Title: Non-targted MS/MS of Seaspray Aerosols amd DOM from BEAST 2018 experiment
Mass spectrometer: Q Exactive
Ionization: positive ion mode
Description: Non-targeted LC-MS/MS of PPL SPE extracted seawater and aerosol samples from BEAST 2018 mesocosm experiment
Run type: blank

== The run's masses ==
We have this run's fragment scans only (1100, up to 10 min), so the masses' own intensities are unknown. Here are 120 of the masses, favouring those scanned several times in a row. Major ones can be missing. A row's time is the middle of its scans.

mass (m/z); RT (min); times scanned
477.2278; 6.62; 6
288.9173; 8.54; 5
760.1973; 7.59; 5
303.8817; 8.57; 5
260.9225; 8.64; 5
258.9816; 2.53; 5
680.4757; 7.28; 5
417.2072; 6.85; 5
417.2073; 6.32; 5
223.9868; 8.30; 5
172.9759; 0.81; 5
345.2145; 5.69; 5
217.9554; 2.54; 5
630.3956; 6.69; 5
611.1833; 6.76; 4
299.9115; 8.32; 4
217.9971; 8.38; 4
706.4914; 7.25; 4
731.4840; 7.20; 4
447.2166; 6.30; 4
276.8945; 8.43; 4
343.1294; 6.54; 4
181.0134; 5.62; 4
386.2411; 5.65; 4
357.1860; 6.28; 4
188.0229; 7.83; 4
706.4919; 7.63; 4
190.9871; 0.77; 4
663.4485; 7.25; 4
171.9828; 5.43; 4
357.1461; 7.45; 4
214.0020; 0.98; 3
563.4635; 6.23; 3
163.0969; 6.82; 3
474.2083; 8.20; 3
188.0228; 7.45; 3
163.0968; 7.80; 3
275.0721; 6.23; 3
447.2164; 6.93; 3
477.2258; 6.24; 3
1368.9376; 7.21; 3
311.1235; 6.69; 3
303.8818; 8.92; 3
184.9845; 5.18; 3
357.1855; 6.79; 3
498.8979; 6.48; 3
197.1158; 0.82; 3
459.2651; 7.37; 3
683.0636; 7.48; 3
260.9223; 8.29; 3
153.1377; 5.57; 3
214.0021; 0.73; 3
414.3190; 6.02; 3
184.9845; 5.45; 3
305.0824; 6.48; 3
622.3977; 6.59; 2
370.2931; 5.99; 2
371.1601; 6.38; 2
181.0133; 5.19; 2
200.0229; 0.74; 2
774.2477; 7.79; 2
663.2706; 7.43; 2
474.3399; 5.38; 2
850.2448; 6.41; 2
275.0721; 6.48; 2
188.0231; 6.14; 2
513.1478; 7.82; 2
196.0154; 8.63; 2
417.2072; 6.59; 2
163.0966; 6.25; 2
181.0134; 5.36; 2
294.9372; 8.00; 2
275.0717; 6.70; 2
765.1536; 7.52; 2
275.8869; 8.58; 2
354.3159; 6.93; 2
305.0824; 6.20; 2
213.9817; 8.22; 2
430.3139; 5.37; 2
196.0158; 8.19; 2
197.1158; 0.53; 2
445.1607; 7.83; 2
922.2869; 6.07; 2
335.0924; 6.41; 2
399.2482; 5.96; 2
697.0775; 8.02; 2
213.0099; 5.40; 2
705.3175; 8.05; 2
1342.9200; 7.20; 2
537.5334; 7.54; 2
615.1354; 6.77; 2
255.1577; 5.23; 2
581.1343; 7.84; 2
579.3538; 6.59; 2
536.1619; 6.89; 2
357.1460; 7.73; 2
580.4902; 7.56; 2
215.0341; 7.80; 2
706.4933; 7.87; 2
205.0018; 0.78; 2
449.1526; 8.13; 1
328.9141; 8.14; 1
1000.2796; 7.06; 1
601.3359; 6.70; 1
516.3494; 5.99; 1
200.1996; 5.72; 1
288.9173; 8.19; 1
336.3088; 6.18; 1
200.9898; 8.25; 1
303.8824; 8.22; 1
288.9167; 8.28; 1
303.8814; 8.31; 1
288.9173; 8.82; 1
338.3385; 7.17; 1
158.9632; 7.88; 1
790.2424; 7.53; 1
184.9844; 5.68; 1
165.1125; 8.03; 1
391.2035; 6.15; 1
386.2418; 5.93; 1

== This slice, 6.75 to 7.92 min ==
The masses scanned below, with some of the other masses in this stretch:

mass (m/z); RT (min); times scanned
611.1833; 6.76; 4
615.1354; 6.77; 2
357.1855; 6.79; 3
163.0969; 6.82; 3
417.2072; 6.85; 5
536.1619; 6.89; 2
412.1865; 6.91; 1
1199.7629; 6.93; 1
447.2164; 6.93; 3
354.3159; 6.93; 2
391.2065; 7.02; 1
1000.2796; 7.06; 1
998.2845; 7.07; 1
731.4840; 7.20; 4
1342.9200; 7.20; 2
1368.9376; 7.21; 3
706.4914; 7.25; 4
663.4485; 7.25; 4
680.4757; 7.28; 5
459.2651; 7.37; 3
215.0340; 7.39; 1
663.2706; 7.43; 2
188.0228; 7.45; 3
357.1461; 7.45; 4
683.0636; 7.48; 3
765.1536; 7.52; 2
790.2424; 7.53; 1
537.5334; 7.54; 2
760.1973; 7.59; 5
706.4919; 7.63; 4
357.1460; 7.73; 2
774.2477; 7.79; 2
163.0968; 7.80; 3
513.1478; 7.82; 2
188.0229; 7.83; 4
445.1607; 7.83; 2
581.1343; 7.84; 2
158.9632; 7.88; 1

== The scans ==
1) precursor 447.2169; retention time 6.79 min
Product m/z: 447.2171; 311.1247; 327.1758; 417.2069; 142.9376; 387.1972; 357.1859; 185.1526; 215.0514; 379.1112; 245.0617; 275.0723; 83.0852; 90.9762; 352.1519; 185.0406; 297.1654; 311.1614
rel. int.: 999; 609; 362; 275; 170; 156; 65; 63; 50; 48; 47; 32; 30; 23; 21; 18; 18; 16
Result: Likely formula C19H36O10 ([M+Na]+, ion C19H36NaO10+). This ion alone may not settle the call.
Peaks: m/z 83.0852 C6H11+; m/z 185.1526 C11H21O2+; m/z 215.0514 C7H12NaO6+; m/z 245.0617 C8H14NaO7+; m/z 275.0723 C9H16NaO8+; m/z 327.1758 C15H28NaO6+; m/z 357.1859 C16H30NaO7+ (loss of C3H6O3); m/z 387.1972 C17H32NaO8+ (loss of C2H4O2); m/z 417.2069 C18H34NaO9+ (loss of CH2O); m/z 447.2171 C19H36NaO10+ (precursor)

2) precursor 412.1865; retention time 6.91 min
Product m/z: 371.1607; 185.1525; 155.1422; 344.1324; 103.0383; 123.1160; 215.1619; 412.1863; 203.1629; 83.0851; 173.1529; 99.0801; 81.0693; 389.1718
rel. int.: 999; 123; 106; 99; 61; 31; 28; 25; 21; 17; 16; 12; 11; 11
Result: Tentative formulas, best first: C27H26NO3+ 0.10.

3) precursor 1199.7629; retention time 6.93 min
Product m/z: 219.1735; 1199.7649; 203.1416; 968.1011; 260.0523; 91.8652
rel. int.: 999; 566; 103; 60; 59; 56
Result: [M+Na]+ of C73H108O12, probably Antioxidant 1010, CC(C)(C)c1cc(CCC(=O)OCC(COC(=O)CCc2cc(C(C)(C)C)c(O)c(C(C)(C)C)c2)(COC(=O)CCc2cc(C(C)(C)C)c(O)c(C(C)(C)C)c2)COC(=O)CCc2cc(C(C)(C)C)c(O)c(C(C)(C)C)c2)cc(C(C)(C)C)c1O.
Structure candidates for C73H108O12 [M+Na]+, most likely first: Antioxidant 1010, CC(C)(C)c1cc(CCC(=O)OCC(COC(=O)CCc2cc(C(C)(C)C)c(O)c(C(C)(C)C)c2)(COC(=O)CCc2cc(C(C)(C)C)c(O)c(C(C)(C)C)c2)COC(=O)CCc2cc(C(C)(C)C)c(O)c(C(C)(C)C)c2)cc(C(C)(C)C)c1O: 71%; none of these: 29%
Peaks: m/z 203.1416 C14H19O+; m/z 219.1735 C15H23O+ (*Cc1cc(C(C)(C)C)c(O)c(C(C)(C)C)c1); m/z 1199.7649 C73H108NaO12+ (precursor)

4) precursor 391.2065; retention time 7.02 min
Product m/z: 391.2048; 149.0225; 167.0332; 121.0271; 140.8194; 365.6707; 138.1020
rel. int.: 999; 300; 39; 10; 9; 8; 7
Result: Tentative composition C20H32NaO6+.
Peaks: m/z 149.0225 C8H5O3+; m/z 167.0332 C8H7O4+; m/z 391.2048 C20H32NaO6+ (precursor)

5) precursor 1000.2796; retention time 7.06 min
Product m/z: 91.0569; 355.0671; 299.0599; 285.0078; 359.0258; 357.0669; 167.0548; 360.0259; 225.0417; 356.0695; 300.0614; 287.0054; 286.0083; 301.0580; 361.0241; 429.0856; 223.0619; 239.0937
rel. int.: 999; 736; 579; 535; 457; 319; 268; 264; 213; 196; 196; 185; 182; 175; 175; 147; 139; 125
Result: Reads as siloxane background ion.

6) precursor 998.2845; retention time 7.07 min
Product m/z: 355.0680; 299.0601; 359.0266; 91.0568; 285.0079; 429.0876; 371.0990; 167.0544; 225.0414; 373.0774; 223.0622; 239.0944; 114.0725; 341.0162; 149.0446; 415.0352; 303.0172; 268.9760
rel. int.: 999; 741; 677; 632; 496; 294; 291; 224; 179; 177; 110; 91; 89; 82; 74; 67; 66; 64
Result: Reads as siloxane background ion.

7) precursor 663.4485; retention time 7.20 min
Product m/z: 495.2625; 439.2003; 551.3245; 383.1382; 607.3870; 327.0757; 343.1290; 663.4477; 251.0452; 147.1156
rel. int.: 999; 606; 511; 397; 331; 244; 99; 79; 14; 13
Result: Level 2: Tris(2,4-di-tert-butylphenyl)phosphate | C42H63O4P | [M+H]+ | CC(C)(C)c1ccc(OP(=O)(Oc2ccc(C(C)(C)C)cc2C(C)(C)C)Oc2ccc(C(C)(C)C)cc2C(C)(C)C)c(C(C)(C)C)c1.
Peaks: m/z 383.1382 C22H24O4P+; m/z 439.2003 C26H32O4P+; m/z 495.2625 C30H40O4P+; m/z 551.3245 C34H48O4P+; m/z 607.3870 C38H56O4P+ (loss of C4H8); m/z 663.4477 C42H64O4P+ (precursor)

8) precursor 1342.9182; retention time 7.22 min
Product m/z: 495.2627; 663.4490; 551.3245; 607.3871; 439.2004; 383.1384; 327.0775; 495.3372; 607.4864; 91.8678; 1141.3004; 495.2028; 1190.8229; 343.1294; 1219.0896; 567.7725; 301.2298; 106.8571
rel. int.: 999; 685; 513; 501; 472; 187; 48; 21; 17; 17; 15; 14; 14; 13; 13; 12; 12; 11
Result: Comes out with scan 7, and together they fit one molecule, C42H63O4P, as [M+H]+ there and [2M+NH4]+ here. That would make the ion C84H130NO8P2+.

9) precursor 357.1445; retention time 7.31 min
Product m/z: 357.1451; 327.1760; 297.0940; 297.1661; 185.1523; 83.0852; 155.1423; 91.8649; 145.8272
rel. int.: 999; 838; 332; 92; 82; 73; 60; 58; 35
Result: Unassigned.

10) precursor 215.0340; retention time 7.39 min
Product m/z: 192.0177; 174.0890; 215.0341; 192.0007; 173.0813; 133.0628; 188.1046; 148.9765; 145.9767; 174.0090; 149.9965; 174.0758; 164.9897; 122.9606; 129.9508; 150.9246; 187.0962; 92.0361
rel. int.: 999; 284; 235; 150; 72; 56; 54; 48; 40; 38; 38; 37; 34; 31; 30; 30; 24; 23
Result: Likely iron adduct ion: FeC6H13N3O2+.

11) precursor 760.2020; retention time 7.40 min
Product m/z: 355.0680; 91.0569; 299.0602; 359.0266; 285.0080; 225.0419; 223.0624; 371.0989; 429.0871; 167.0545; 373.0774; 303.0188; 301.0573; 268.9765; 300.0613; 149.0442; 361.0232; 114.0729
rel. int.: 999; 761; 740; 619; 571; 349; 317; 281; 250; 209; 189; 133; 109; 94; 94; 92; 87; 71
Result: Reads as siloxane background ion.

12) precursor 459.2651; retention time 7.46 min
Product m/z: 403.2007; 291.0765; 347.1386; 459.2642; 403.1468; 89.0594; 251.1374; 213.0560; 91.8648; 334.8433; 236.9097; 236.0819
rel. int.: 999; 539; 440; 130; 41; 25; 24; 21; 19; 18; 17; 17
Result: Tentative composition C27H40O4P+.
Peaks: m/z 291.0765 C15H16O4P+; m/z 347.1386 C19H24O4P+; m/z 403.2007 C23H32O4P+ (loss of C4H8); m/z 459.2642 C27H40O4P+ (precursor)

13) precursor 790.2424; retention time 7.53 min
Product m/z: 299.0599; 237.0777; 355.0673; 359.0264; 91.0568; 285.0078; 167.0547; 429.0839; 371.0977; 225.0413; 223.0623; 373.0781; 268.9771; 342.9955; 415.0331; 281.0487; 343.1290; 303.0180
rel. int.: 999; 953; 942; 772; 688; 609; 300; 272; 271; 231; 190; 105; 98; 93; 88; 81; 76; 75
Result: Reads as siloxane background ion.

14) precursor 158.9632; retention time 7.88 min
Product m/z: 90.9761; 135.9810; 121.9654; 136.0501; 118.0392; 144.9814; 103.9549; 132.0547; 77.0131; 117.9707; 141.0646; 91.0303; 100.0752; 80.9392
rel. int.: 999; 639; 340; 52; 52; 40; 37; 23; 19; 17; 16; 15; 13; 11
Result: Reads as salt cluster ion.

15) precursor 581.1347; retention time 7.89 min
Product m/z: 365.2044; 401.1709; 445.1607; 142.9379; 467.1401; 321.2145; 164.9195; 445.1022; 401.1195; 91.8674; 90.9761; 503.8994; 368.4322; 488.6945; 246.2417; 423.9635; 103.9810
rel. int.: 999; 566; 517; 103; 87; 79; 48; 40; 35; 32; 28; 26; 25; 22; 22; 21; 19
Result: Tentative formulas, best first: C24H34KN2O8S2+ 0.16.

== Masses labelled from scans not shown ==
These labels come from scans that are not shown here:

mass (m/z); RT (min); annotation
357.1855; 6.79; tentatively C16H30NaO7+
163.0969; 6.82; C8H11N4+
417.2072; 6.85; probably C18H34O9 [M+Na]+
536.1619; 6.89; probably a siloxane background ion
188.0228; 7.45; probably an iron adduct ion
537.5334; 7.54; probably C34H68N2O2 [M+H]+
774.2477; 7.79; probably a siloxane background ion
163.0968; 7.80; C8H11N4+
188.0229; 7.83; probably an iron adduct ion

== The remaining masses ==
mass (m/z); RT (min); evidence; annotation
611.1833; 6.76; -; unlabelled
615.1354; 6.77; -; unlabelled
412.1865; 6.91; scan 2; unlabelled
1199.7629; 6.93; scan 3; likely Antioxidant 1010, C73H108O12 [M+Na]+, usually a lab contaminant
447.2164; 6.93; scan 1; probably C19H36O10 [M+Na]+
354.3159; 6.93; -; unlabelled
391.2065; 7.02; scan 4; tentatively C20H32NaO6+
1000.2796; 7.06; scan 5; probably a siloxane background ion
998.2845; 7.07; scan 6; probably a siloxane background ion
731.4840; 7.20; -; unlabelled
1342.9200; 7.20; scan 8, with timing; probably [2M+NH4]+ of the molecule that gives 663.4485 (putatively Tris(2,4-di-tert-butylphenyl)phosphate), usually a lab contaminant
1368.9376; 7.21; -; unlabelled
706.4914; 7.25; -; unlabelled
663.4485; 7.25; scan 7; putatively Tris(2,4-di-tert-butylphenyl)phosphate, C42H63O4P [M+H]+, usually a lab contaminant
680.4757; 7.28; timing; probably [M+NH4]+ of the molecule that gives 663.4485 (putatively Tris(2,4-di-tert-butylphenyl)phosphate), usually a lab contaminant
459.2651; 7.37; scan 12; tentatively C27H40O4P+
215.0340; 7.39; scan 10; probably an iron adduct ion
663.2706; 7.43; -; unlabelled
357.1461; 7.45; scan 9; unlabelled
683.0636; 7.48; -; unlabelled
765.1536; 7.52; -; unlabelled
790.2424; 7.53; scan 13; probably a siloxane background ion
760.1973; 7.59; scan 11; probably a siloxane background ion
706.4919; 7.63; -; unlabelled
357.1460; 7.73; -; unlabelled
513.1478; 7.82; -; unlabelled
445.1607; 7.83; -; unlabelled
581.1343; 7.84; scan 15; unlabelled
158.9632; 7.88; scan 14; probably a salt cluster ion

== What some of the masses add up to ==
- At 7.25 min, 3 masses probably come from one molecule, putatively Tris(2,4-di-tert-butylphenyl)phosphate (C42H63O4P), usually a lab contaminant: 663.4485 [M+H]+, 680.4757 [M+NH4]+ and 1342.9200 [2M+NH4]+.